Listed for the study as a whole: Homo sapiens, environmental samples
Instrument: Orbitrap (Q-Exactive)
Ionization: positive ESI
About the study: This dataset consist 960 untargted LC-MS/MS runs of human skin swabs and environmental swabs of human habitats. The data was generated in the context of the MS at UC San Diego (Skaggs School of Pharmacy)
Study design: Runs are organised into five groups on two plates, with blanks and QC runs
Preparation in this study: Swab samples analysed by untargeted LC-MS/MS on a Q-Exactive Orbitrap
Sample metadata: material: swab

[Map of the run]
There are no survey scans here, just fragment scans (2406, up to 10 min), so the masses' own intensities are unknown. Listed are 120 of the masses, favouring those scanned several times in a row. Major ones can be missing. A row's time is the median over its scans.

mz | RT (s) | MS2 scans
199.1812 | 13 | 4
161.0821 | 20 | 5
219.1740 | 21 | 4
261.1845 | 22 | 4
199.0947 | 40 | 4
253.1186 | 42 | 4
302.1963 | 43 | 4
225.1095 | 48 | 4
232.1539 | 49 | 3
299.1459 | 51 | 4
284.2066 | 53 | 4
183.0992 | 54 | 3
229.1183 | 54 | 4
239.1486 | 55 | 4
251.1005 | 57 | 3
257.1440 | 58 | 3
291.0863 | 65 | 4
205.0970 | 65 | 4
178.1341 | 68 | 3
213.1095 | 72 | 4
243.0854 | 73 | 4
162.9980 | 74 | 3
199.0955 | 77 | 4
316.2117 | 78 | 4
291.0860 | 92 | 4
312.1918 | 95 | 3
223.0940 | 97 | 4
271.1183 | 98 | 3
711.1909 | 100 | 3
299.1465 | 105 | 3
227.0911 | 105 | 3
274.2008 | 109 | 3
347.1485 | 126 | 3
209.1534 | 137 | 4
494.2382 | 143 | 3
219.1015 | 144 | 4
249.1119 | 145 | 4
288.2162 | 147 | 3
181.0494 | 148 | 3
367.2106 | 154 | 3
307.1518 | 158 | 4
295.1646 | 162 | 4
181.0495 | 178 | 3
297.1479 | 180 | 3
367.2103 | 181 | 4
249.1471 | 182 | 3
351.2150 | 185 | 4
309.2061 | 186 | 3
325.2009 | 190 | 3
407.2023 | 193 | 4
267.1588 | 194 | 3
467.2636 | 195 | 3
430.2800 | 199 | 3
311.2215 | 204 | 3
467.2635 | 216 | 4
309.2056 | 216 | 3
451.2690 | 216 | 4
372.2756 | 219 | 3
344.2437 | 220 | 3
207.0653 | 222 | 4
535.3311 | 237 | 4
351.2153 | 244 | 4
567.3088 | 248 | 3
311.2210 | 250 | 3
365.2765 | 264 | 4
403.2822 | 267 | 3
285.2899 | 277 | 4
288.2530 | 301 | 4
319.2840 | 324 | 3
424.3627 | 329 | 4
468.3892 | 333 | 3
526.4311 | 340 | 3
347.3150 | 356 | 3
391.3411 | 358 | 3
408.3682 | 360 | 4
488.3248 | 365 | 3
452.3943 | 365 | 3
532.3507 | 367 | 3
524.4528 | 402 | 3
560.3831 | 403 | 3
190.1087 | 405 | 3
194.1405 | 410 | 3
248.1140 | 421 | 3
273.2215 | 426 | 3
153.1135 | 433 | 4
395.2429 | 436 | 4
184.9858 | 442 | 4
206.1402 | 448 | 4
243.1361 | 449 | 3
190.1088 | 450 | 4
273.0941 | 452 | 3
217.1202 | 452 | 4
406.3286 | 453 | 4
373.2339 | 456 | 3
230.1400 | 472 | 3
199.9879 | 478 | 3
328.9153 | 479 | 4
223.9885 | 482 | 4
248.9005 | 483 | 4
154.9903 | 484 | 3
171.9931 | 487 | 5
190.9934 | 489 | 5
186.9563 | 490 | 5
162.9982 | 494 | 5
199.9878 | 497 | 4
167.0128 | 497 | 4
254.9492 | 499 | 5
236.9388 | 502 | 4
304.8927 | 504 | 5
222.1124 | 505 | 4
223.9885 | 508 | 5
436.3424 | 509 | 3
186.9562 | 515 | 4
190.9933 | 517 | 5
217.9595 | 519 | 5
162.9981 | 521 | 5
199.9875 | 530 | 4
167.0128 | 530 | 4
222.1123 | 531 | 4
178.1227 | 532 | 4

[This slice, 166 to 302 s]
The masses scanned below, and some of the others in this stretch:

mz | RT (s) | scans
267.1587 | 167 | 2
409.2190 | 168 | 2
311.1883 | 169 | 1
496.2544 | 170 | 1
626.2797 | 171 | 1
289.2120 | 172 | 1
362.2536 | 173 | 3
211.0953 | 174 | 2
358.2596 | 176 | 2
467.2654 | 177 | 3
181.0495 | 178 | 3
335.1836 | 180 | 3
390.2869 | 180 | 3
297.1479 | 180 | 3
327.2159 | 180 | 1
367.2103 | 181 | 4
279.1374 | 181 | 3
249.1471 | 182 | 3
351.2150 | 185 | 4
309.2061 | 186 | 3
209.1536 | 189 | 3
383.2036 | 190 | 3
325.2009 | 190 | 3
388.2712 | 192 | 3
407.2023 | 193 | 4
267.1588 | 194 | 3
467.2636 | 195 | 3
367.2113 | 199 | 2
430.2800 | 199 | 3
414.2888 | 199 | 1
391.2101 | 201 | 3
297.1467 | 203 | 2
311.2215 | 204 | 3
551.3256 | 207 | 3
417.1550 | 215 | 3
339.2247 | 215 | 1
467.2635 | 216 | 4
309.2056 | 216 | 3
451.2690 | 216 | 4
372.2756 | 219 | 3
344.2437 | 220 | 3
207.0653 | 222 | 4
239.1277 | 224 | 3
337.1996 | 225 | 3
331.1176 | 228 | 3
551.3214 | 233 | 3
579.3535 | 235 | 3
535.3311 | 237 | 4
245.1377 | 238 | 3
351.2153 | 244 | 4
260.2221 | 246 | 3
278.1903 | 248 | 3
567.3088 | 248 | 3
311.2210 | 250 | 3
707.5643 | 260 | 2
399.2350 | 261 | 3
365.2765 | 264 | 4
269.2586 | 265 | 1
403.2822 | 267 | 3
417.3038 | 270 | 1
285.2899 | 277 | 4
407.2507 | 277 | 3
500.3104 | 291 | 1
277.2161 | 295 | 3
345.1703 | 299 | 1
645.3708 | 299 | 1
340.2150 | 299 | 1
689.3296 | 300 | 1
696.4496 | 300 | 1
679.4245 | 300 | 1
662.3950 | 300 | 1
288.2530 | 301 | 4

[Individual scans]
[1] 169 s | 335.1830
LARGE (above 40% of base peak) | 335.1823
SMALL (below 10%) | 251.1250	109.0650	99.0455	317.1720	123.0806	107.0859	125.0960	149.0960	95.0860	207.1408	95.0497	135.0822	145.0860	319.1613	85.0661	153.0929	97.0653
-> Ion formula probably C17H28NaO5+. A better scan would help confirm this.

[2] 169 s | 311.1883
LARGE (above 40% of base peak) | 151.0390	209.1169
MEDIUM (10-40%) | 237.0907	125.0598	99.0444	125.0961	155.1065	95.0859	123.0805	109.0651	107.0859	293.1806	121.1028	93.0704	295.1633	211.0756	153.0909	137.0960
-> Low-mass fragments fit 137.0960 C9H13O+, 125.0961 C8H13O+, 123.0805 C8H11O+, 109.0651 C7H9O+, 107.0859 C8H11+, 99.0444 C5H7O2+, 95.0859 C7H11+, 93.0704 C7H9+. No formula scored well. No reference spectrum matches.

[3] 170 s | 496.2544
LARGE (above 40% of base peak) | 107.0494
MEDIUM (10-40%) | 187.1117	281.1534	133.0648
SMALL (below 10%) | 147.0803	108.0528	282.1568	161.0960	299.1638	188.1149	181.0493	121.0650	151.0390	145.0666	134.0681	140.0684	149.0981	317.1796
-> Tentatively OCC1OC(OC(CCc2ccc(O)cc2)CC(O)CCc2ccc(O)cc2)C(O)C(O)C1O or a related isomer (C25H34O9, [M+NH4]+).
Peak assignments: 107.0494: C7H7O+; 133.0648: C9H9O+; 147.0803: C10H11O+; 161.0960: C11H13O+; 187.1117: C13H15O+; 299.1638: C19H23O3+

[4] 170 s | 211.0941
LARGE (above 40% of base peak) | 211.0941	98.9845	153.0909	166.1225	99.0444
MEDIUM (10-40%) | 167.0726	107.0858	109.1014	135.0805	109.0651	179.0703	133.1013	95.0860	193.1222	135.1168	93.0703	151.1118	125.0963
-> Ion C9H16NaO4+, likely [M+Na]+ of C9H16O4; structure open. A better scan would help confirm this.
Possible structures for C9H16O4 [M+Na]+ (probability): Azelaic acid, O=C(O)CCCCCCCC(=O)O: 0.09; 4,6-dihydroxy-3,5,7-trimethyloxepan-2-one, CC1OC(=O)C(C)C(O)C(C)C1O: 0.03; none of these: 0.88
Peak assignments: 93.0703: C7H9+; 95.0860: C7H11+; 99.0444: C5H7O2+; 107.0858: C8H11+; 109.0651: C7H9O+; 109.1014: C8H13+; 125.0963: C8H13O+ loss of CH3NaO3; 135.0805: C9H11O+; 153.0909: C9H13O2+; 211.0941: precursor

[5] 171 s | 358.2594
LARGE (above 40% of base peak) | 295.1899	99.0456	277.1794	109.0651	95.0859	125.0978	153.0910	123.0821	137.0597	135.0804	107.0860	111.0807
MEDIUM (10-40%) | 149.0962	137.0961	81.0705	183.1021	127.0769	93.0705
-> Ion formula probably C19H36NO5+. A better scan would help confirm this.
Peak assignments: 81.0705: C6H9+; 93.0705: C7H9+; 95.0859: C7H11+; 107.0860: C8H11+; 109.0651: C7H9O+; 111.0807: C7H11O+; 135.0804: C9H11O+; 137.0597: C8H9O2+; 137.0961: C9H13O+; 149.0962: C10H13O+; 153.0910: C9H13O2+; 183.1021: C10H15O3+; 277.1794: C17H25O3+; 295.1899: C17H27O4+

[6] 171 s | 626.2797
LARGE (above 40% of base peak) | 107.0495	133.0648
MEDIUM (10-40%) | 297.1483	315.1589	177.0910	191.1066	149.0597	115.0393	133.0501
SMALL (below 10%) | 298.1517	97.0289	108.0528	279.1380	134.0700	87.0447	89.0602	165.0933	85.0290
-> Ion C30H44NO13+, likely [M+NH4]+ of C30H40O13; structure open.
Possible structures for C30H40O13 [M+NH4]+ (probability): O=C(CCc1ccc(O)cc1)CC(CCc1ccc(O)cc1)OC1OC(CO)C(O)C(O)C1OC1OCC(O)(CO)C1O: 0.05; O=C(CCc1ccc(O)cc1)CC(CCc1ccc(O)cc1)OC1OC(COC2OC(CO)C(O)C2O)C(O)C(O)C1O: 0.04; O=C(CCc1ccc(O)cc1)CC(CCc1ccc(O)cc1)OC1OC(COC2OCC(O)(CO)C2O)C(O)C(O)C1O: 0.04; O=C(CCc1ccc(O)cc1)CC(CCc1ccc(O)cc1)OC1OCC(O)C(OC2OC(CO)C(O)C(O)C2O)C1O: 0.03; none of these: 0.84
Peak assignments: 85.0290: C4H5O2+; 87.0447: C4H7O2+; 89.0602: C4H9O2+; 97.0289: C5H5O2+; 107.0495: C7H7O+; 115.0393: C5H7O3+; 133.0501: C5H9O4+; 133.0648: C9H9O+; 149.0597: C9H9O2+; 177.0910: C11H13O2+; 191.1066: C12H15O2+; 279.1380: C19H19O2+; 297.1483: C19H21O3+; 315.1589: C19H23O4+

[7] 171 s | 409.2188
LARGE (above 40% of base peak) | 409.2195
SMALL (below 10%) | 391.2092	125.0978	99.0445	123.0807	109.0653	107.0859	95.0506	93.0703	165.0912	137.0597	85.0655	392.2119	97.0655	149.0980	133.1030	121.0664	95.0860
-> Ion C20H34NaO7+, likely [M+Na]+ of C20H34O7; structure open.

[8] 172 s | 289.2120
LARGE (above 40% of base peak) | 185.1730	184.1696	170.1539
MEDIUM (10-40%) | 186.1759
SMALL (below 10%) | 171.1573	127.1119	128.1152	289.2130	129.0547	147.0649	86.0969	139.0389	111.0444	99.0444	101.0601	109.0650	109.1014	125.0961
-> Ion formula probably C14H29N2O4+. A better scan would help confirm this.

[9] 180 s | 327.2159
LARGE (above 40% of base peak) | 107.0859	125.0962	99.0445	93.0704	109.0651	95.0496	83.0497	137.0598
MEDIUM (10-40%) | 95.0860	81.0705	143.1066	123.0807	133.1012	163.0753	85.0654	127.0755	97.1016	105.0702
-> Level 3: related to the [M+H]+ ion of Sterebin A, CC(=O)C=CC1C(C)(O)C(O)C(O)C2C(C)(C)CCCC21C, with +O (+15.9949 Da). Ion C18H31O5+, neutral C18H30O5. The scaffold is a hypothesis.
Peak assignments: 81.0705: C6H9+; 83.0497: C5H7O+; 85.0654: C5H9O+; 93.0704: C7H9+; 95.0496: C6H7O+; 95.0860: C7H11+; 97.1016: C7H13+; 99.0445: C5H7O2+; 105.0702: C8H9+; 107.0859: C8H11+; 109.0651: C7H9O+; 123.0807: C8H11O+; 125.0962: C8H13O+; 127.0755: C7H11O2+; 133.1012: C10H13+; 137.0598: C8H9O2+

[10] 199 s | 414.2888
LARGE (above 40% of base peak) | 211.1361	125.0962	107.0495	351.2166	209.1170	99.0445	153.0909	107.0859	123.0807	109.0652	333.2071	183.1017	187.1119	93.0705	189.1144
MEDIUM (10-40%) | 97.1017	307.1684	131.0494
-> Low-mass fragments fit 125.0962 C8H13O+, 123.0807 C8H11O+, 109.0652 C7H9O+, 107.0859 C8H11+, 107.0495 C7H7O+, 99.0445 C5H7O2+, 97.1017 C7H13+, 93.0705 C7H9+. No formula scored well. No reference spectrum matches.

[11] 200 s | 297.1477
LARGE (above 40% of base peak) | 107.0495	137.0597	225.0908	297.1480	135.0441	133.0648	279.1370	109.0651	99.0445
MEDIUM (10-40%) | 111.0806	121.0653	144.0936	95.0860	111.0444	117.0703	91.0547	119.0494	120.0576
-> Ion C19H21O3+, likely [M+H]+ of C19H20O3; structure open. A better scan would help confirm this.
Possible structures for C19H20O3 [M+H]+ (probability): Platyphyllenone, O=C(C=CCCc1ccc(O)cc1)CCc1ccc(O)cc1: 0.16; none of these: 0.84
Peak assignments: 91.0547: C7H7+; 95.0860: C7H11+; 99.0445: C5H7O2+; 107.0495: C7H7O+; 109.0651: C7H9O+; 111.0444: C6H7O2+; 111.0806: C7H11O+; 117.0703: C9H9+; 119.0494: C8H7O+; 120.0576: C8H8O+•; 121.0653: C8H9O+; 133.0648: C9H9O+; 135.0441: C8H7O2+; 137.0597: C8H9O2+; 144.0936: C11H12+•; 225.0908: C15H13O2+ loss of C4H8O; 279.1370: C19H19O2+ loss of H2O; 297.1480: precursor

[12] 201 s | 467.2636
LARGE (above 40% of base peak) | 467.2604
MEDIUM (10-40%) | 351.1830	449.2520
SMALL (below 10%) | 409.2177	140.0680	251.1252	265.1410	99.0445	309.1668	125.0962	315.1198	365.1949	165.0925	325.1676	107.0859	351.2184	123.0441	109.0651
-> Ion formula probably C23H40NaO8+. A better scan would help confirm this.

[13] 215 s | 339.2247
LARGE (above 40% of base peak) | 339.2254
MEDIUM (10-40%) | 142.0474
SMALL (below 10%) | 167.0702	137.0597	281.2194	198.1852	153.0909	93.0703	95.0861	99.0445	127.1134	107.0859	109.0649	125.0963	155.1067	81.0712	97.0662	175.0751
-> Tentatively 2-[2-(decanoylamino)ethyl-(2-hydroxyethyl)amino]acetic acid, CCCCCCCCCC(=O)NCCN(CCO)CC(=O)O (C16H32N2O4, [M+Na]+). Another ion of the same compound would help confirm this.
Peak assignments: 93.0703: C7H9+; 95.0861: C7H11+; 99.0445: C5H7O2+; 107.0859: C8H11+; 109.0649: C7H9O+; 125.0963: C8H13O+; 137.0597: C8H9O2+; 142.0474: C4H9NNaO3+; 153.0909: C9H13O2+; 155.1067: C9H15O2+; 167.0702: C9H11O3+; 175.0751: C11H11O2+; 198.1852: C12H24NO+; 281.2194: C14H30N2NaO2+ loss of C2H2O2; 339.2254: precursor

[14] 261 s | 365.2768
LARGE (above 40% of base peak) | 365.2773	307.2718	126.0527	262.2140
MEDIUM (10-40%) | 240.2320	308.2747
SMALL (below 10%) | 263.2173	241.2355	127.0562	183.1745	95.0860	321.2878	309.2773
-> Lauramidopropyl betaine, CCCCCCCCCCCC(=O)NCCC[N+](C)(C)CC(=O)[O-] or a close isomer (C19H38N2O3, [M+Na]+).
Peak assignments: 126.0527: C4H9NNaO2+; 240.2320: C15H30NO+; 262.2140: C15H29NNaO+; 307.2718: C17H36N2NaO+ loss of C2H2O2; 365.2773: precursor

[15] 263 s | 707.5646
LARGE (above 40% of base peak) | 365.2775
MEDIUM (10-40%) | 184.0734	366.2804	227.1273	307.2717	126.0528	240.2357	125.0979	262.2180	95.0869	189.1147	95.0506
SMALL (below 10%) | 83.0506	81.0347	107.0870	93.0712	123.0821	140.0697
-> Elutes with scan 14, and together they fit one molecule, C19H38N2O3, as [M+Na]+ there and [2M+Na]+ here. That would make the ion C38H76N4NaO6+.
Peak assignments: 126.0528: C4H9NNaO2+; 189.1147: C12H15NO+•

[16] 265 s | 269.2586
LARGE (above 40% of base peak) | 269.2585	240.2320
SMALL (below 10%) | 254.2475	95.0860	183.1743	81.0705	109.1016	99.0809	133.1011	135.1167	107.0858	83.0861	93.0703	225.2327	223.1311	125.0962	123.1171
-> Ion formula probably C16H33N2O+.
Peak assignments: 240.2320: C15H30NO+ loss of CH3N; 269.2585: precursor

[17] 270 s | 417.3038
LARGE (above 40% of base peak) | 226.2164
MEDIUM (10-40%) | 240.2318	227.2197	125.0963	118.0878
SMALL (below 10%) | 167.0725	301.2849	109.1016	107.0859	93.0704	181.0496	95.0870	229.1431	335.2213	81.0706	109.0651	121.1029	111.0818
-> Low-mass fragments fit 125.0963 C8H13O+, 109.1016 C8H13+, 107.0859 C8H11+, 93.0704 C7H9+. No formula scored well. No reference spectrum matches.

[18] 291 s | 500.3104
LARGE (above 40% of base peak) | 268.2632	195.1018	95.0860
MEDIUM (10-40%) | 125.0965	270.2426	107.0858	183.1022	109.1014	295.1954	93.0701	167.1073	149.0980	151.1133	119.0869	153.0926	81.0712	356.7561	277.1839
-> Low-mass fragments fit 167.1073 C10H15O2+, 125.0965 C8H13O+, 109.1014 C8H13+, 107.0858 C8H11+, 95.0860 C7H11+, 93.0701 C7H9+. No formula scored well. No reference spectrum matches.

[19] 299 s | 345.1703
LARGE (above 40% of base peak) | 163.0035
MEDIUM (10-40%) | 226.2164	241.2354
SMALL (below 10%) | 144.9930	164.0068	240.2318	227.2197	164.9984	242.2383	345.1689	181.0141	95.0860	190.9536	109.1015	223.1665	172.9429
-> Ion C15H30NaO5S+, likely [M+Na]+ of C15H30O5S; structure open.
Possible structures for C15H30O5S [M+Na]+ (probability): 1-dodecanoyloxypropane-1-sulfonic acid, CCCCCCCCCCCC(=O)OC(CC)S(=O)(=O)O: 0.06; 2-hydroxypropylsulfonyl dodecanoate, CCCCCCCCCCCC(=O)OS(=O)(=O)CC(C)O: 0.04; none of these: 0.90
Peak assignments: 144.9930: C3H6NaO3S+; 345.1689: precursor

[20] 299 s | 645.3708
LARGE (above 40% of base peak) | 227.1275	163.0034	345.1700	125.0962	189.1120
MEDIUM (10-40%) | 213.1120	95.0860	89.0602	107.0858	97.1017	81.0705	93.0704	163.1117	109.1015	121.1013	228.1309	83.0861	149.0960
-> Elutes with scan 19, and the two masses fit one molecule, C15H30O5S, as [M+Na]+ there and [2M+H]+ here. Going by this scan only: Low-mass fragments fit 163.1117 C11H15O+, 149.0960 C10H13O+, 125.0962 C8H13O+, 121.1013 C9H13+, 109.1015 C8H13+, 107.0858 C8H11+, 97.1017 C7H13+, 95.0860 C7H11+, 93.0704 C7H9+, 89.0602 C4H9O2+, 83.0861 C6H11+, 81.0705 C6H9+. Commonly read as 89.0602 (polyethylene glycol unit), though other structures fit. No formula scored well. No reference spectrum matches.

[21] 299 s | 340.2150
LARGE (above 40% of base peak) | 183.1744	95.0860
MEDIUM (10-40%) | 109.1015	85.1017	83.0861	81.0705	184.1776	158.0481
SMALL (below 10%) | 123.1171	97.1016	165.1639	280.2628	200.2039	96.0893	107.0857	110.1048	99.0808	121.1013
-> Comes out with scan 19, and together they fit one molecule, C15H30O5S, as [M+Na]+ there and [M+NH4]+ here. The ion is then C15H34NO5S+.
Peak assignments: 81.0705: C6H9+; 83.0861: C6H11+; 85.1017: C6H13+; 95.0860: C7H11+; 97.1016: C7H13+; 109.1015: C8H13+; 123.1171: C9H15+; 165.1639: C12H21+; 183.1744: C12H23O+

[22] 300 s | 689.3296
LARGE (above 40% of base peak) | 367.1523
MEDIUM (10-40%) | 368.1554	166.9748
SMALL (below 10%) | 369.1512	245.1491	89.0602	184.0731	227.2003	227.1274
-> Ion formula probably C40H49O10+. Another ion of the same compound would help confirm this.

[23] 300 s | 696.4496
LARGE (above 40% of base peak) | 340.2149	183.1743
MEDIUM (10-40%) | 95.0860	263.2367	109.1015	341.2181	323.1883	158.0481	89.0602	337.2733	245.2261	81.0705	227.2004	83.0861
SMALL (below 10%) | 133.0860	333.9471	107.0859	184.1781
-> Low-mass fragments fit 133.0860 C6H13O3+, 109.1015 C8H13+, 107.0859 C8H11+, 95.0860 C7H11+, 89.0602 C4H9O2+, 83.0861 C6H11+, 81.0705 C6H9+. Commonly read as 89.0602 (polyethylene glycol unit), though other structures fit. No formula scored well. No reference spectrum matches.

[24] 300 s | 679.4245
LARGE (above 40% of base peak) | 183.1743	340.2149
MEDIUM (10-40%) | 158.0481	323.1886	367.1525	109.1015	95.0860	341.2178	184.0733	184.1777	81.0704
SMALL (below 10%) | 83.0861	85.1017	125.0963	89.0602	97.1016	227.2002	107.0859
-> Possibly a dimer of the ion at 340.2149. Low-mass fragments fit 125.0963 C8H13O+, 109.1015 C8H13+, 107.0859 C8H11+, 97.1016 C7H13+, 95.0860 C7H11+, 89.0602 C4H9O2+, 85.1017 C6H13+, 83.0861 C6H11+, 81.0704 C6H9+. No formula scored well. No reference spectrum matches.

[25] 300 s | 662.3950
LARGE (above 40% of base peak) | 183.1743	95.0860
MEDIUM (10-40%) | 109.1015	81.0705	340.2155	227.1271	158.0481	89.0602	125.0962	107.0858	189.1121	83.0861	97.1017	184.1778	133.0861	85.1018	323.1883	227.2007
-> Comes out with scan 19, and the two masses fit one molecule, C15H30O5S, as [M+Na]+ there and [2M+NH4]+ here. From this scan alone: Low-mass fragments fit 133.0861 C6H13O3+, 125.0962 C8H13O+, 109.1015 C8H13+, 107.0858 C8H11+, 97.1017 C7H13+, 95.0860 C7H11+, 89.0602 C4H9O2+, 85.1018 C6H13+, 83.0861 C6H11+, 81.0705 C6H9+. Commonly read as 89.0602 (polyethylene glycol unit), though other structures fit. No formula scored well. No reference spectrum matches.

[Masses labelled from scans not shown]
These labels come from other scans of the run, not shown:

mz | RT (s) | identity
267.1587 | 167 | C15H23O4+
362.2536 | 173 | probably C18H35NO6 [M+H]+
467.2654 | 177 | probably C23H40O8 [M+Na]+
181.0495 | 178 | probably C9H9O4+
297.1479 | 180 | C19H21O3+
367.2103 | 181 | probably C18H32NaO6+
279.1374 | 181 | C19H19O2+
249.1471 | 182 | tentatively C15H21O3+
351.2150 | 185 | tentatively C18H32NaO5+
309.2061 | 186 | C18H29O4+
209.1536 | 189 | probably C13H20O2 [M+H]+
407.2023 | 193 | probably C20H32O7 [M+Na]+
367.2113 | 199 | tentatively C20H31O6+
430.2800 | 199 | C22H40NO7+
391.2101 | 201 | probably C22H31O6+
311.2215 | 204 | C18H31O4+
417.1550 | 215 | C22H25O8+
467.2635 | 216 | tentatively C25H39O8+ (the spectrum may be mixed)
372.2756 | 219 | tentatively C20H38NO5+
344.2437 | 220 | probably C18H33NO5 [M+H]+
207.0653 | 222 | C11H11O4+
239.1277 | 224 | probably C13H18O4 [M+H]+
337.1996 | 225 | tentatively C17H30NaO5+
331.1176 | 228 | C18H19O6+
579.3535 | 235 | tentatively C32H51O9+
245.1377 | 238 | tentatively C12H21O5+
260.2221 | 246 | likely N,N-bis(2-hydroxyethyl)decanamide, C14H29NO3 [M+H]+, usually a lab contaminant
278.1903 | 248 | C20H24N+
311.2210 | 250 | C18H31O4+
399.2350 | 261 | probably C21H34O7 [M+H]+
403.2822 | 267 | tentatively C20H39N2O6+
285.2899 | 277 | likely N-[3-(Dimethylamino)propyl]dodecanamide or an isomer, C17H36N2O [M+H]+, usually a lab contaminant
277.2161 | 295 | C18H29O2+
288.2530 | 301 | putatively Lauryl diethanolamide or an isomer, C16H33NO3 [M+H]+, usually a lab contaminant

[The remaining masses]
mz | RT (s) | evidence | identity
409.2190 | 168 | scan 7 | probably C20H34O7 [M+Na]+
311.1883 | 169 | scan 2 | unassigned
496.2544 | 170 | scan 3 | tentatively OCC1OC(OC(CCc2ccc(O)cc2)CC(O)CCc2ccc(O)cc2)C(O)C(O)C1O or an isomer, C25H34O9 [M+NH4]+
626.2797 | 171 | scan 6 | probably C30H40O13 [M+NH4]+
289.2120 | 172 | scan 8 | tentatively C14H29N2O4+
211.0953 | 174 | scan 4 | probably C9H16O4 [M+Na]+
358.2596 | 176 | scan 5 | tentatively C19H36NO5+
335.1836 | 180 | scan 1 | tentatively C17H28NaO5+
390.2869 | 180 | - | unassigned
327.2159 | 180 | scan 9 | probably C18H30O5 [M+H]+
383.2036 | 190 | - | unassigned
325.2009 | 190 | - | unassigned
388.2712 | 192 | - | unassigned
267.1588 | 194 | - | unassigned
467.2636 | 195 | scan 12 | tentatively C23H40NaO8+
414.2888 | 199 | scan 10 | unassigned
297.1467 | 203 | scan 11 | probably C19H20O3 [M+H]+
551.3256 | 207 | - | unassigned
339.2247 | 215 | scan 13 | tentatively 2-[2-(decanoylamino)ethyl-(2-hydroxyethyl)amino]acetic acid, C16H32N2O4 [M+Na]+, usually a lab contaminant
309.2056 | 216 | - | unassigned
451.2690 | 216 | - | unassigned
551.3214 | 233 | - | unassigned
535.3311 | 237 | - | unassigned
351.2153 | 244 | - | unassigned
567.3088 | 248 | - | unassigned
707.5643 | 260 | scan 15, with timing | probably [2M+Na]+ of the molecule that gives 365.2765 (Lauramidopropyl betaine or an isomer), usually a lab contaminant
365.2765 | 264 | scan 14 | Lauramidopropyl betaine or an isomer, C19H38N2O3 [M+Na]+, usually a lab contaminant
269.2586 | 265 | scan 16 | tentatively C16H33N2O+
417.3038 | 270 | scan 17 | unassigned
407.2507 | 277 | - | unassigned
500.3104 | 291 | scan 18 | unassigned
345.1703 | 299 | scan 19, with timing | probably [M+Na]+ of the molecule that gives 340.2150 (C15H30O5S)
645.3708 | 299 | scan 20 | unassigned
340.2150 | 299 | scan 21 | probably C15H30O5S [M+NH4]+
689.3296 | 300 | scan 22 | tentatively C40H49O10+
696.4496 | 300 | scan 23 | unassigned
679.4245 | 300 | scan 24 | unassigned
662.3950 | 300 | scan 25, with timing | probably [2M+NH4]+ of the molecule that gives 340.2150 (C15H30O5S)

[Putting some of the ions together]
- At 264 s, 2 masses probably come from one molecule, Lauramidopropyl betaine or an isomer (C19H38N2O3), usually a lab contaminant: 365.2765 [M+Na]+ and 707.5643 [2M+Na]+.
- At 299 s, 3 masses probably come from one molecule, C15H30O5S: 340.2150 [M+NH4]+, 345.1703 [M+Na]+ and 662.3950 [2M+NH4]+.